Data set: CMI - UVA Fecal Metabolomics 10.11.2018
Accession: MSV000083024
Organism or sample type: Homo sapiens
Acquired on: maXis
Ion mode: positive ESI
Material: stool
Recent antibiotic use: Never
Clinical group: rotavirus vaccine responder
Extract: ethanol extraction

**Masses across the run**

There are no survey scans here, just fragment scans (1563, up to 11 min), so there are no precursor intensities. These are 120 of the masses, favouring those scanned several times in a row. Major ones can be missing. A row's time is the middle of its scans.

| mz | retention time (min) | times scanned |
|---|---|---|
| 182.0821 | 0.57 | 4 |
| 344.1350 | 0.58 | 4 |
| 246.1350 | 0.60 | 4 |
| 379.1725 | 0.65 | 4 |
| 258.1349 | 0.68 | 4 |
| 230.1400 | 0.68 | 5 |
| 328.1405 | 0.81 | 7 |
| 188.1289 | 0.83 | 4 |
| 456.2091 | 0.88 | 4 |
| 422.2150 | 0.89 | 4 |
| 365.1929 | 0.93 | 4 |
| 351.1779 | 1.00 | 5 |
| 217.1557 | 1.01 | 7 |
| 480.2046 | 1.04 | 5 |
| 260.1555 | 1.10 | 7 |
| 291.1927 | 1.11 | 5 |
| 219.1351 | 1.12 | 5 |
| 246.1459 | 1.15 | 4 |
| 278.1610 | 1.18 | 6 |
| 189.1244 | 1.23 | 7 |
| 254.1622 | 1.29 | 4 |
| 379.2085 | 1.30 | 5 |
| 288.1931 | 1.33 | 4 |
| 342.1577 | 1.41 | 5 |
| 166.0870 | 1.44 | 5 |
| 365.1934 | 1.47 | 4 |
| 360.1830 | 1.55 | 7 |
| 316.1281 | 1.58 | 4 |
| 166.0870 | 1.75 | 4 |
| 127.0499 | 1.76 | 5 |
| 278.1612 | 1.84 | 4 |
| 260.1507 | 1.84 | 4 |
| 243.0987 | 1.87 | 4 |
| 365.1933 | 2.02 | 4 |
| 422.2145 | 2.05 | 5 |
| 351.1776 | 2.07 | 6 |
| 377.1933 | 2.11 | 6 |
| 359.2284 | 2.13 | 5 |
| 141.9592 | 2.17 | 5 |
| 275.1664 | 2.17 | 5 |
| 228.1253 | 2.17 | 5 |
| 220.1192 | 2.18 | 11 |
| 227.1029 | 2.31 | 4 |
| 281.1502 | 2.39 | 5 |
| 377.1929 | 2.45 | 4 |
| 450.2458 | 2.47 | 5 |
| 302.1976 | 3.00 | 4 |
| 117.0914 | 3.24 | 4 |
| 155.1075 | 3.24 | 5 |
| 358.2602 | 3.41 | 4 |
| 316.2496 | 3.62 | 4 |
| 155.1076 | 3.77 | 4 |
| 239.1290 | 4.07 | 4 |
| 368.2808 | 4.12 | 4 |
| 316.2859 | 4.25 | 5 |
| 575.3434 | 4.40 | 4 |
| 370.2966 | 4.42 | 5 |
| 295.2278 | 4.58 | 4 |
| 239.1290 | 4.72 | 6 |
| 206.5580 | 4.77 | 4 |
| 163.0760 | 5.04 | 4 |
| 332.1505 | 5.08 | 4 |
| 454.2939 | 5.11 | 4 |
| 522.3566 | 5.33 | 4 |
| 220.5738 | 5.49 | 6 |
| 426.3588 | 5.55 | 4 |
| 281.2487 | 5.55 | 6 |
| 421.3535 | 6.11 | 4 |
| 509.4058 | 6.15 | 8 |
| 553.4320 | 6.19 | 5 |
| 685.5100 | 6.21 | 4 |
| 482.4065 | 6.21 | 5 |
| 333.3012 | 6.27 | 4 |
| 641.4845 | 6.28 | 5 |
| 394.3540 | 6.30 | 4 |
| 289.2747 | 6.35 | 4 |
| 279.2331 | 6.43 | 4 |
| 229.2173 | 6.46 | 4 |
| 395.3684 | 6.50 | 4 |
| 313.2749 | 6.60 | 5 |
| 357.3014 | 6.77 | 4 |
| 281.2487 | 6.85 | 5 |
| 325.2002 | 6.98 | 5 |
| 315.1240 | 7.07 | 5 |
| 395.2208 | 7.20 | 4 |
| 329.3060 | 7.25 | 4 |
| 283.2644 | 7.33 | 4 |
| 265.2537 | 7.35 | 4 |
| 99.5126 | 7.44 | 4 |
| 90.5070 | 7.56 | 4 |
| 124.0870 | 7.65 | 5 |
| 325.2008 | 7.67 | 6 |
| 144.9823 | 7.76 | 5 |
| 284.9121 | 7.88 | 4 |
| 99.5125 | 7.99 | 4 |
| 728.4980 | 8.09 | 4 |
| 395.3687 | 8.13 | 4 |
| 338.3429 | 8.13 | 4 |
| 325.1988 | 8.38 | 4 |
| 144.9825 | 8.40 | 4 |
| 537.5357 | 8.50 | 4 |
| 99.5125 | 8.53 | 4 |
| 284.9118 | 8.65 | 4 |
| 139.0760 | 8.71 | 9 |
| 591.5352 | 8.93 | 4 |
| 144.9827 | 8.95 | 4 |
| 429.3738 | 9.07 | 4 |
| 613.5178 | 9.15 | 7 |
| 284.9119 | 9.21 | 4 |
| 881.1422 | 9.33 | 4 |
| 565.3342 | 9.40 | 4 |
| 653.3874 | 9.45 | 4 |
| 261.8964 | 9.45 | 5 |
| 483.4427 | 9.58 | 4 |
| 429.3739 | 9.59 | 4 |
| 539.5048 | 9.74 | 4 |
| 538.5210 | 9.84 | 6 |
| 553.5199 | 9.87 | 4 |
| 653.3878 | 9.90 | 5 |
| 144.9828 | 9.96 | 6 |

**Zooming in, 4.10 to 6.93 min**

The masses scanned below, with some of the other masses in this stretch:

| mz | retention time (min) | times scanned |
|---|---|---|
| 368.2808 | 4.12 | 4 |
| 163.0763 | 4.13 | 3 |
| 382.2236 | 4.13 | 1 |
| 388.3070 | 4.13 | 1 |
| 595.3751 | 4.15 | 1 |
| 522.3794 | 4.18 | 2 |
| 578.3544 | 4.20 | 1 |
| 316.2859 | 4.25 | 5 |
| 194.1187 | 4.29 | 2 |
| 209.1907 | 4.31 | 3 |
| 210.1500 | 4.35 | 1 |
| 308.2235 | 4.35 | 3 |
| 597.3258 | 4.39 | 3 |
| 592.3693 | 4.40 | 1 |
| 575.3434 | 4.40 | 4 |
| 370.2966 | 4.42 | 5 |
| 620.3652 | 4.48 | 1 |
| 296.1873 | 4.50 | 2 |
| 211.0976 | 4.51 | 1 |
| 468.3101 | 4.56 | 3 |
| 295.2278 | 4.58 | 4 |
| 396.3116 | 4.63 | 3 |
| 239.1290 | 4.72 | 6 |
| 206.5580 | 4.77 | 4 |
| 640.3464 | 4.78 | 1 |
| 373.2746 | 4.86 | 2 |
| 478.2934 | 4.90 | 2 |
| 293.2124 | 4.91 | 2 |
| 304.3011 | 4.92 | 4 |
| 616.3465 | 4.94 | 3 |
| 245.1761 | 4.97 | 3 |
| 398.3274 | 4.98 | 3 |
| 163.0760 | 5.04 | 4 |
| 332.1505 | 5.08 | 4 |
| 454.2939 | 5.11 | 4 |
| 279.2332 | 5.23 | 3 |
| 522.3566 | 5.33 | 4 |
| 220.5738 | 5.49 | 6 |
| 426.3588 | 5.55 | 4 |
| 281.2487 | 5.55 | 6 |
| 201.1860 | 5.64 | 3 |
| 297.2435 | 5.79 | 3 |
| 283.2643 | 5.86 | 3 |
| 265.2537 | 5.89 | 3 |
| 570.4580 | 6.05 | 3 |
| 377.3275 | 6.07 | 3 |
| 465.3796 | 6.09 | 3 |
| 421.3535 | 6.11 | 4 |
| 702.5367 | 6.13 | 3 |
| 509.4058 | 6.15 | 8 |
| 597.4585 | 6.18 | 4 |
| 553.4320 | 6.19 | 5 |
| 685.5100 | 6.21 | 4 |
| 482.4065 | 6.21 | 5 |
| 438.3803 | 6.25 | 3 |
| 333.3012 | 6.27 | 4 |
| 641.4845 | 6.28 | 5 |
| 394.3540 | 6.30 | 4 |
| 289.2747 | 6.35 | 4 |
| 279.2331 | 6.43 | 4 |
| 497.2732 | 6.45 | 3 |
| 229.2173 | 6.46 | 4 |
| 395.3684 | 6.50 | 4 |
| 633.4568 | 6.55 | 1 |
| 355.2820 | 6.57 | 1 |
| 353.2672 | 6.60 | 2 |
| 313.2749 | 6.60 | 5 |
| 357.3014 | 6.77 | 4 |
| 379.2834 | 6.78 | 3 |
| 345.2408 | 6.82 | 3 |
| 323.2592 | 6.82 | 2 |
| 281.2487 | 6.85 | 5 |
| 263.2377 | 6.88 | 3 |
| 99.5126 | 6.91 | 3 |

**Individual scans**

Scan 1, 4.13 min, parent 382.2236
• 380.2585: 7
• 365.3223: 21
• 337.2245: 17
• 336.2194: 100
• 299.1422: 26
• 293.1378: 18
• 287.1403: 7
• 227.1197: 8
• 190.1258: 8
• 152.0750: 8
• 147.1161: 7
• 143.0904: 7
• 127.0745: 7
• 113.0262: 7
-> Ion formula probably C20H32NO6+.
Peak formulas, by exact mass: 293.1378 C16H21O5+ (loss of C4H11NO); 336.2194 C19H30NO4+ (loss of CH2O2)

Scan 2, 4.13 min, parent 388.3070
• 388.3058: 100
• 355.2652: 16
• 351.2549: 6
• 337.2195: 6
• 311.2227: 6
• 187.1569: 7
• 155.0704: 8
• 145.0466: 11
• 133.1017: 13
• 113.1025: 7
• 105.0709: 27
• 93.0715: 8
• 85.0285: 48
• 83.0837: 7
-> Ion formula probably C21H42NO5+.
Peak formulas, by exact mass: 85.0285 C4H5O2+; 105.0709 C8H9+; 133.1017 C10H13+; 155.0704 C8H11O3+; 311.2227 C18H31O4+; 388.3058 precursor

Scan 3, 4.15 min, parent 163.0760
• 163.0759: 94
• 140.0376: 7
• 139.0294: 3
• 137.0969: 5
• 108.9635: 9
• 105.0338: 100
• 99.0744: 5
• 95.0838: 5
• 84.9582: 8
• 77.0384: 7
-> C10H11O2+; most likely C10H10O2 as [M+H]+. No structure assigned.
Peak formulas, by exact mass: 77.0384 C6H5+ (loss of C4H6O2); 105.0338 C7H5O+ (loss of C3H6O); 163.0759 precursor
Possible structures for C10H10O2 [M+H]+ (probability): [6-(2-methoxyethenyl)cyclohexa-2,4-dien-1-ylidene]methanone, COC=CC1C=CC=CC1=C=O, p=0.27; Benzoylacetone, CC(=O)CC(=O)c1ccccc1, p=0.16; 1-(7-methoxycyclohepta-1,3,4,6-tetraen-1-yl)ethanone, COC1=CC=C=CC=C1C(C)=O, p=0.15; Allyl benzoate, C=CCOC(=O)c1ccccc1, p=0.06; not listed, p=0.36

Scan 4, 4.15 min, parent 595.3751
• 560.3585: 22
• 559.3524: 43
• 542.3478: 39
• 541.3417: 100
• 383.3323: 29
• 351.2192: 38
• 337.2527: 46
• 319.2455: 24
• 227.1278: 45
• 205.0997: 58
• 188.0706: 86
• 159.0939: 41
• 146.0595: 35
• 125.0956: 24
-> [M+H]+ of C35H50N2O6; probably Trp-CA, CC(CCC(=O)NC(Cc1c[nH]c2ccccc12)C(=O)O)C1CCC2C3C(O)CC4CC(O)CCC4(C)C3CC(O)C12C or a near isomer. Likely class: Steroids and steroid derivatives.
Peak formulas, by exact mass: 125.0956 C8H13O+; 146.0595 C9H8NO+; 188.0706 C11H10NO2+; 227.1278 C12H19O4+; 337.2527 C24H33O+; 351.2192 C20H31O5+; 383.3323 C27H43O+; 559.3524 C35H47N2O4+ (loss of 2 H2O)
Possible structures for C35H50N2O6 [M+H]+ (probability): Trp-CA, CC(CCC(=O)NC(Cc1c[nH]c2ccccc12)C(=O)O)C1CCC2C3C(O)CC4CC(O)CCC4(C)C3CC(O)C12C, p=0.35; CC(CCC(=O)n1cc(CC(N)C(=O)O)c2ccccc21)C1CCC2C3C(O)CC4CC(O)CCC4(C)C3CC(O)C12C, p=0.04; Trp-bMCA, CC(CCC(=O)NC(Cc1c[nH]c2ccccc12)C(=O)O)C1CCC2C3C(O)C(O)C4CC(O)CCC4(C)C3CCC12C (in silico), p=0.03; not listed, p=0.58

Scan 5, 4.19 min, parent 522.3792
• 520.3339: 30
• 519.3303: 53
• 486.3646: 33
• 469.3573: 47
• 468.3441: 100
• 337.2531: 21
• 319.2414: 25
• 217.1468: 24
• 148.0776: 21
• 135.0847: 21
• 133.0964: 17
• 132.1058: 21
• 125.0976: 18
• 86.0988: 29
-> Ion formula probably C30H52NO6+. Much of the strong signal is not assigned to this ion.

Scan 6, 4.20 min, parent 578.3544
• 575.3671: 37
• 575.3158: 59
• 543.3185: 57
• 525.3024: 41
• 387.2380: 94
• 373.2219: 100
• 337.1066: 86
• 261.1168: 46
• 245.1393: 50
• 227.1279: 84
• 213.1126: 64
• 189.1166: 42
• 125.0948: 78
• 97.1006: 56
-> Composition C28H52NO11+; not identified further. This scan alone may not settle the call.

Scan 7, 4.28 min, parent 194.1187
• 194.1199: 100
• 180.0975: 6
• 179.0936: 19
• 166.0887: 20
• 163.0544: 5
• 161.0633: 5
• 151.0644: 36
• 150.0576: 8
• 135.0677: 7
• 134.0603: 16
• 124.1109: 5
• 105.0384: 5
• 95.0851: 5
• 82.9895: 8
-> Fragments with one fitting formula: 95.0851 C7H11+. No confident formula. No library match.

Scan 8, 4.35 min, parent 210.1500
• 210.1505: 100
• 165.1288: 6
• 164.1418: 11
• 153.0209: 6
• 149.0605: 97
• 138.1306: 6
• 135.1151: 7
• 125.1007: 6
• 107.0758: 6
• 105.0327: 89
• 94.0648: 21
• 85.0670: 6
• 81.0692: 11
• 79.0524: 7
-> Composition C12H20NO2+; not identified further. This scan alone may not settle the call.

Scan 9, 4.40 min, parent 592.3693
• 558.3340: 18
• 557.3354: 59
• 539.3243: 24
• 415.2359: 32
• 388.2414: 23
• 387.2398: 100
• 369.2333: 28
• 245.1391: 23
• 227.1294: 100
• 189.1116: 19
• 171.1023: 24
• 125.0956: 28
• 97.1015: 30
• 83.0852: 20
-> C29H54NO11+; most likely C29H50O11 as [M+NH4]+. No structure assigned.
Peak formulas, by exact mass: 83.0852 C6H11+; 97.1015 C7H13+; 125.0956 C8H13O+; 171.1023 C9H15O3+; 189.1116 C9H17O4+; 227.1294 C12H19O4+; 245.1391 C12H21O5+; 387.2398 C20H35O7+; 415.2359 C21H35O8+ (loss of C8H19NO3); 539.3243 C29H47O9+ (loss of 2 H2O + NH3); 557.3354 C29H49O10+ (loss of H2O + NH3)

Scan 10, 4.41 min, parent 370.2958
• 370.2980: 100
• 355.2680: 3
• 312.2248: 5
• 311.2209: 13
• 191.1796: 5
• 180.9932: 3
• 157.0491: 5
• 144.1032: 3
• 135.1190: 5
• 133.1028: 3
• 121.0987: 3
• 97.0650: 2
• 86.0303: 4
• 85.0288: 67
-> CAR 14:1, C21H39NO4, [M+H]+; acylcarnitine by its class-specific fragments.
Peak formulas, by exact mass: 85.0288 C4H5O2+; 157.0491 C7H9O4+; 191.1796 C14H23+ (loss of C7H17NO4); 311.2209 C18H31O4+ (loss of C3H9N); 370.2980 precursor

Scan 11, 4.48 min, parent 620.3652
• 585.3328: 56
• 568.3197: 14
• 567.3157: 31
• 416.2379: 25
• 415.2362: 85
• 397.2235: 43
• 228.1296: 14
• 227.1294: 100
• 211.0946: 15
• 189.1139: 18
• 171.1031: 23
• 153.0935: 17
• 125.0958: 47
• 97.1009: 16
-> Ion formula probably C30H54NO12+.
Peak formulas, by exact mass: 97.1009 C7H13+; 125.0958 C8H13O+; 171.1031 C9H15O3+; 189.1139 C9H17O4+; 227.1294 C12H19O4+; 397.2235 C21H33O7+; 415.2362 C21H35O8+; 567.3157 C30H47O10+ (loss of 2 H2O + NH3); 585.3328 C30H49O11+ (loss of H2O + NH3)

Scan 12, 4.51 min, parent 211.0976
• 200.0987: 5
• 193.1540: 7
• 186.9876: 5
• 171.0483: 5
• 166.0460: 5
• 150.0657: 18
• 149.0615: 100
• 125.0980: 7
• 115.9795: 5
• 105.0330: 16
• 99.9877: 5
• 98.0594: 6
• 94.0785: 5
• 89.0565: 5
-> Composition C11H15O4+; not identified further. This scan alone may not settle the call. Much of the strong signal is not assigned to this ion.

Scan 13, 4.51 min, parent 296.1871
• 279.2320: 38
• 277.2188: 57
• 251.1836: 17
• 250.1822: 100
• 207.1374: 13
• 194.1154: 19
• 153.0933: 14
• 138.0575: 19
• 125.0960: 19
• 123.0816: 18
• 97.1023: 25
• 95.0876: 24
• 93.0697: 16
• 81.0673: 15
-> C16H26NO4+; most likely C16H25NO4 as [M+H]+. No structure assigned.

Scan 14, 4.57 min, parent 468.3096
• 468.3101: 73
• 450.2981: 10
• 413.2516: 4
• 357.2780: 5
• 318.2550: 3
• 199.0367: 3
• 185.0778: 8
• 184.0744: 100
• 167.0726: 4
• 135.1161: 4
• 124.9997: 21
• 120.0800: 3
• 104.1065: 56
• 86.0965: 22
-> LPC 14:0, C22H46NO7P, [M+H]+; lysophosphatidylcholine by its class-specific fragments.
Peak formulas, by exact mass: 86.0965 C5H12N+; 104.1065 C5H14NO+; 124.9997 C2H6O4P+; 184.0744 C5H15NO4P+; 450.2981 C22H45NO6P+ (loss of H2O); 468.3101 precursor

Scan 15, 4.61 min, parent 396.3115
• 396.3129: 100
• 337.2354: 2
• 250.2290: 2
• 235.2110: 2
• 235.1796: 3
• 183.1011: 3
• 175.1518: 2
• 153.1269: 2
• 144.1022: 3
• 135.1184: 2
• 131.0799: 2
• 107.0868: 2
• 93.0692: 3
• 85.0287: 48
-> [M+H]+ of CAR 16:2, C23H41NO4 (rule-based lipid annotation).
Peak formulas, by exact mass: 85.0287 C4H5O2+; 93.0692 C7H9+; 107.0868 C8H11+; 144.1022 C7H14NO2+; 153.1269 C10H17O+; 183.1011 C10H15O3+; 396.3129 precursor

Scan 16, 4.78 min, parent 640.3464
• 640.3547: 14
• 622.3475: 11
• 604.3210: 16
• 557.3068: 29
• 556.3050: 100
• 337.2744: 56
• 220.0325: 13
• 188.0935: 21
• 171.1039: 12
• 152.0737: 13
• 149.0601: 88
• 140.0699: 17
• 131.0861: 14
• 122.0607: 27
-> C29H55NO12P+; most likely C29H54NO12P as [M+H]+. No structure assigned.
Peak formulas, by exact mass: 122.0607 C7H8NO+; 131.0861 C10H11+; 149.0601 C9H9O2+; 171.1039 C12H13N+•; 188.0935 C8H14NO4+; 337.2744 C21H37O3+; 556.3050 C28H47NO8P+; 640.3547 precursor
Possible structures for C29H54NO12P [M+H]+ (probability): CCCCCC=CCC=CCCCCCCCC(=O)OCC(O)COP(=O)(O)OCCNCC1(O)OCC(O)C(O)C1O, p=0.12; CCCCCC=CCC=CCCCCCCCC(=O)OC(CO)COP(=O)(O)OCCNCC1(O)OCC(O)C(O)C1O, p=0.12; not listed, p=0.76

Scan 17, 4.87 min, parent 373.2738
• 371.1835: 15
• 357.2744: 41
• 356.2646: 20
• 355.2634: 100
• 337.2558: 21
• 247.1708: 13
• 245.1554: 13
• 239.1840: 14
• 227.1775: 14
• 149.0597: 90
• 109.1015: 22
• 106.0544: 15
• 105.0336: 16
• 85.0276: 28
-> Composition C24H37O3+; not identified further. Likely class: Steroids and steroid derivatives.
Peak formulas, by exact mass: 105.0336 C7H5O+; 109.1015 C8H13+; 149.0597 C9H9O2+; 245.1554 C16H21O2+ (loss of C8H16O); 247.1708 C16H23O2+ (loss of C8H14O); 337.2558 C24H33O+ (loss of 2 H2O); 355.2634 C24H35O2+ (loss of H2O)
Possible structures (probability): cholic acid, CC(CCC(=O)O)C1CCC2C3C(O)CC4CC(O)CCC4(C)C3CC(O)C12C as [M+H-2H2O]+, p=0.11; 3beta,7beta-Dihydroxychol-5-en-24-oic Acid, CC(CCC(=O)O)C1CCC2C3C(O)C=C4CC(O)CCC4(C)C3CCC12C as [M+H-H2O]+, p=0.05; 3beta,6beta-Dihydroxychol-4-en-24-oic Acid, CC(CCC(=O)O)C1CCC2C3CC(O)C4=CC(O)CCC4(C)C3CCC12C as [M+H-H2O]+, p=0.05; not listed, p=0.79

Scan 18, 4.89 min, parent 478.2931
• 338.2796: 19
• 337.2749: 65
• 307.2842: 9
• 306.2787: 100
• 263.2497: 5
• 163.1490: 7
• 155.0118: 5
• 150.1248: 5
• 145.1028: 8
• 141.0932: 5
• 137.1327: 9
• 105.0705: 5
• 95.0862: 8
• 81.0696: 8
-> LPE 18:2, C23H44NO7P, [M+H]+; lysophosphatidylethanolamine by its class-specific fragments.
Peak formulas, by exact mass: 81.0696 C6H9+; 95.0862 C7H11+; 105.0705 C8H9+; 137.1327 C10H17+; 155.0118 C3H8O5P+; 163.1490 C12H19+; 306.2787 C20H36NO+ (loss of C3H9O6P); 337.2749 C21H37O3+ (loss of C2H8NO4P)

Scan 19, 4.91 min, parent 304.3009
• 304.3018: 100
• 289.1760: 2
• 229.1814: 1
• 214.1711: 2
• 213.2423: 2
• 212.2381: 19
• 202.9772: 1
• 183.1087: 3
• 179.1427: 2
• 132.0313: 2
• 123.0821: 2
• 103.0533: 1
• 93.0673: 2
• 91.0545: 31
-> Composition C21H38N+; not identified further. Likely class: Benzene and substituted derivatives.
Peak formulas, by exact mass: 91.0545 C7H7+; 212.2381 C14H30N+ (loss of C7H8); 304.3018 precursor

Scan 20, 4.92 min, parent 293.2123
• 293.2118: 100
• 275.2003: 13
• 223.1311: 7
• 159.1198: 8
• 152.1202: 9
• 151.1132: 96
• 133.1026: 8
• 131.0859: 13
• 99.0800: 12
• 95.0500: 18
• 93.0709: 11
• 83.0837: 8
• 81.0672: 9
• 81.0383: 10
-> Composition C18H29O3+; not identified further.
Peak formulas, by exact mass: 93.0709 C7H9+; 95.0500 C6H7O+ (loss of C12H22O2); 99.0800 C6H11O+ (loss of C12H18O2); 131.0859 C10H11+ (loss of C8H18O3); 133.1026 C10H13+ (loss of C8H16O3); 151.1132 C10H15O+ (loss of C8H14O2); 275.2003 C18H27O2+ (loss of H2O); 293.2118 precursor

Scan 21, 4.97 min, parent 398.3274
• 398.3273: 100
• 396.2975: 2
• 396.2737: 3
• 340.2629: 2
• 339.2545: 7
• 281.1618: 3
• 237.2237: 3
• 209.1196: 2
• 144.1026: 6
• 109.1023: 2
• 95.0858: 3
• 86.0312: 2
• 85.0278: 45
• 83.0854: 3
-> Lipid: CAR 16:1 (C23H43NO4, [M+H]+).
Peak formulas, by exact mass: 83.0854 C6H11+; 85.0278 C4H5O2+; 95.0858 C7H11+; 109.1023 C8H13+; 144.1026 C7H14NO2+; 339.2545 C20H35O4+ (loss of C3H9N); 398.3273 precursor

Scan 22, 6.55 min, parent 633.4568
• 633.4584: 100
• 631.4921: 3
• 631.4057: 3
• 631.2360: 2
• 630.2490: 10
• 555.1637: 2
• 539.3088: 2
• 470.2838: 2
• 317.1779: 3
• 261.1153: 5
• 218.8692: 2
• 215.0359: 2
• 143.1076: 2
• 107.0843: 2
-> Fragments with one fitting formula: 143.1076 C8H15O2+. No confident formula. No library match.

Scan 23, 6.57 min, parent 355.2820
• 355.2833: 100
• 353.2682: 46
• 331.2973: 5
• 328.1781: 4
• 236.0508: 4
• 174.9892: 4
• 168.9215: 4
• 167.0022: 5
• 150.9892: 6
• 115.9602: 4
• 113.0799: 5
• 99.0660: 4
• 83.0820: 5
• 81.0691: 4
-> Fragments with one fitting formula: 99.0660 C3H7N4+. No confident formula. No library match.

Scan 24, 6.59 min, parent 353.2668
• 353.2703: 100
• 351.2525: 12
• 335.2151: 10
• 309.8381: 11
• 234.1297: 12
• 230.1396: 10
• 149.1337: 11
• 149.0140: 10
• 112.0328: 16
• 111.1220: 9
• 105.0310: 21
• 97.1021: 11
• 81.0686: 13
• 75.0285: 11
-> Fragments with one fitting formula: 149.1337 C11H17+, 97.1021 C7H13+. No confident formula. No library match.

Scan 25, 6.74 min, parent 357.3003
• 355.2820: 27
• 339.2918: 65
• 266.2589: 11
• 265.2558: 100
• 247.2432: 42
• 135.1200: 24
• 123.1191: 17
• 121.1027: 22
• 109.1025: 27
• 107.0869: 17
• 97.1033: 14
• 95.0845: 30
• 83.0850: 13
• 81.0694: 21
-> Composition C21H41O4+; not identified further. This scan alone may not settle the call.

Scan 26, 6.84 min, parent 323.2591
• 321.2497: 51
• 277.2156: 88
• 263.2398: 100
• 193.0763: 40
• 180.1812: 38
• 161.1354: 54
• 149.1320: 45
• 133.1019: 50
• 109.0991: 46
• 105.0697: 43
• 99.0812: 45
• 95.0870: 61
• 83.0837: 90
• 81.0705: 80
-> Composition C20H35O3+; not identified further. Much of the strong signal is not assigned to this ion.

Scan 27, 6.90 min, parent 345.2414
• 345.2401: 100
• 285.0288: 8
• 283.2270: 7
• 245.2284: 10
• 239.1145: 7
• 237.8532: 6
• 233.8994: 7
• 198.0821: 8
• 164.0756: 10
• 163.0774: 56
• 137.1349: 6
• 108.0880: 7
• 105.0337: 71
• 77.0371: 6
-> Ion formula probably C20H34NaO3+.

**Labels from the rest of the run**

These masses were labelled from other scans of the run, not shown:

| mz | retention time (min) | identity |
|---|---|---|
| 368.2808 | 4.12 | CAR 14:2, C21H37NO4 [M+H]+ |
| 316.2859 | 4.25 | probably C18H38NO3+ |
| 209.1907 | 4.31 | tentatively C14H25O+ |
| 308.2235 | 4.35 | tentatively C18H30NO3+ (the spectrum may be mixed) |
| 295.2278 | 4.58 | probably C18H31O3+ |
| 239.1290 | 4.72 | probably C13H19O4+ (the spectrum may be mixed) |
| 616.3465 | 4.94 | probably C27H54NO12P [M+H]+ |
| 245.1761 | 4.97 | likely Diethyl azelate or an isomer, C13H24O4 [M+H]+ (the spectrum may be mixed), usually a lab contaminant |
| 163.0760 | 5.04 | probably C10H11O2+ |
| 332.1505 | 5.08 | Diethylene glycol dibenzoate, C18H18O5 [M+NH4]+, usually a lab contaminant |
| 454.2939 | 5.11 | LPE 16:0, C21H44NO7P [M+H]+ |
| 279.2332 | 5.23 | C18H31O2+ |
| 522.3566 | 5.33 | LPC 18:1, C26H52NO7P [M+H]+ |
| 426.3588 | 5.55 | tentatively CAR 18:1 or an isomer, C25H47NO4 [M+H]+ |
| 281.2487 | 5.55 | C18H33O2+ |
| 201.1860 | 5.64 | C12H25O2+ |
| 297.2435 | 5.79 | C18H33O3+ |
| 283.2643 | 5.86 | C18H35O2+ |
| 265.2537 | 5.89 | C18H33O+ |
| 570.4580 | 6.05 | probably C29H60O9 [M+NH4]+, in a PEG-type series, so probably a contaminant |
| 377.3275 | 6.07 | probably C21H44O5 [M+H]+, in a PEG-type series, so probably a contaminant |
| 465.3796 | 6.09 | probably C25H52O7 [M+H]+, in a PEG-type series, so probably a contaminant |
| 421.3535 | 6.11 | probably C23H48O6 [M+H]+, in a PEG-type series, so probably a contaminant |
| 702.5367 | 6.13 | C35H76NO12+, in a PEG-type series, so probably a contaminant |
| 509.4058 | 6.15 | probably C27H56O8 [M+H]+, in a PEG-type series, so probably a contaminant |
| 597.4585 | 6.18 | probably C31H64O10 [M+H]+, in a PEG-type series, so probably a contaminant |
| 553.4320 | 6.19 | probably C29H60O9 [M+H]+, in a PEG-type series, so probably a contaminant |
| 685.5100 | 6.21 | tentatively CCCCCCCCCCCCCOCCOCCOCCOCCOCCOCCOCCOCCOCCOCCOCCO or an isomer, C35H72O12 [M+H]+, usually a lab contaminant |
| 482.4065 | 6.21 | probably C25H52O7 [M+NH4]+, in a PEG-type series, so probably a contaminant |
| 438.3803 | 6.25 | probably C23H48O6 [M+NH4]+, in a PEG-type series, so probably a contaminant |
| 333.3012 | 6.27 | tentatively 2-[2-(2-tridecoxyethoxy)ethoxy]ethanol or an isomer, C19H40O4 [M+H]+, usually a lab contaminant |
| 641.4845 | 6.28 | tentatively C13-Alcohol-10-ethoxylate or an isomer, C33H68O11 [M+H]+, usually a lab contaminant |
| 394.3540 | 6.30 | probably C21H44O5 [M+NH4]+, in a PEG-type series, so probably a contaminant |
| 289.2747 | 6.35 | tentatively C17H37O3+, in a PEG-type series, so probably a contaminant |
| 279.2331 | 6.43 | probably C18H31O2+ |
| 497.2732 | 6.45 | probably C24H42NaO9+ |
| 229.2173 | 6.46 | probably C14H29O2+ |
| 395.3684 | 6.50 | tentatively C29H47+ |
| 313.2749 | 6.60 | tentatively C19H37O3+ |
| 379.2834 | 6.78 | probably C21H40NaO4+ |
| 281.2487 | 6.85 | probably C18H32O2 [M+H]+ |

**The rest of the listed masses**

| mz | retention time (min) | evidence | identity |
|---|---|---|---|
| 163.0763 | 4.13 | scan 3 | probably C10H10O2 [M+H]+ |
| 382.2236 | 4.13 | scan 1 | tentatively C20H32NO6+ |
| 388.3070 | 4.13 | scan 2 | tentatively C21H42NO5+ |
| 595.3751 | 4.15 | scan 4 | likely Trp-CA or an isomer, C35H50N2O6 [M+H]+ |
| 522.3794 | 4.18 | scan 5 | tentatively C30H52NO6+ (the spectrum may be mixed) |
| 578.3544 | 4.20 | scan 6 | probably C28H52NO11+ |
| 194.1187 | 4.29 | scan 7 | unknown |
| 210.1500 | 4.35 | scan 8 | probably C12H20NO2+ |
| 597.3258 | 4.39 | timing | probably [M+Na]+ of the molecule that gives 592.3693 (C29H50O11) |
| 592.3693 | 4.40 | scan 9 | probably C29H50O11 [M+NH4]+ |
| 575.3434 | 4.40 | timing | probably [M+H]+ of the molecule that gives 592.3693 (C29H50O11) |
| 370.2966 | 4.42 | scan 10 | CAR 14:1, C21H39NO4 [M+H]+ |
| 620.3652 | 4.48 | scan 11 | tentatively C30H54NO12+ |
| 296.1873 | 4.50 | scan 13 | probably C16H25NO4 [M+H]+ |
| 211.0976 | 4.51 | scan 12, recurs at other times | probably C11H15O4+ (the spectrum may be mixed) (perhaps background, or a peak's tail) |
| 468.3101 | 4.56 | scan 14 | LPC 14:0, C22H46NO7P [M+H]+ |
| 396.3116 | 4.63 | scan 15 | CAR 16:2, C23H41NO4 [M+H]+ |
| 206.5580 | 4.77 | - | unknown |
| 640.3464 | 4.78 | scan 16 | probably C29H54NO12P [M+H]+ |
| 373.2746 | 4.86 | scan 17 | C24H37O3+ |
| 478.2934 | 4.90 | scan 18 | LPE 18:2, C23H44NO7P [M+H]+ |
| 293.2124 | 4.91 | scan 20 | C18H29O3+ |
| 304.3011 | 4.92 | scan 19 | C21H38N+ |
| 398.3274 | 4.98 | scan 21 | CAR 16:1, C23H43NO4 [M+H]+ |
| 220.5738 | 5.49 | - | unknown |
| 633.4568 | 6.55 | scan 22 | unknown |
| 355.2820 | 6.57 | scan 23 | unknown |
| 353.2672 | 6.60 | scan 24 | unknown |
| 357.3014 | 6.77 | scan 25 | probably C21H41O4+ |
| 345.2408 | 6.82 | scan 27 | tentatively C20H34NaO3+ |
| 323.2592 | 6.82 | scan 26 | probably C20H35O3+ (the spectrum may be mixed) |
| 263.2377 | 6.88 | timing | probably [M+H-H2O]+ of the molecule that gives 281.2487 (C18H32O2) |
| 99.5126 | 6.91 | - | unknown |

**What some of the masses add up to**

- At 4.40 min, 3 masses probably come from one molecule, C29H50O11: 592.3693 [M+NH4]+, 575.3434 [M+H]+ and 597.3258 [M+Na]+.
- At 6.85 min, 2 masses probably come from one molecule, C18H32O2: 281.2487 [M+H]+ and 263.2377 [M+H-H2O]+.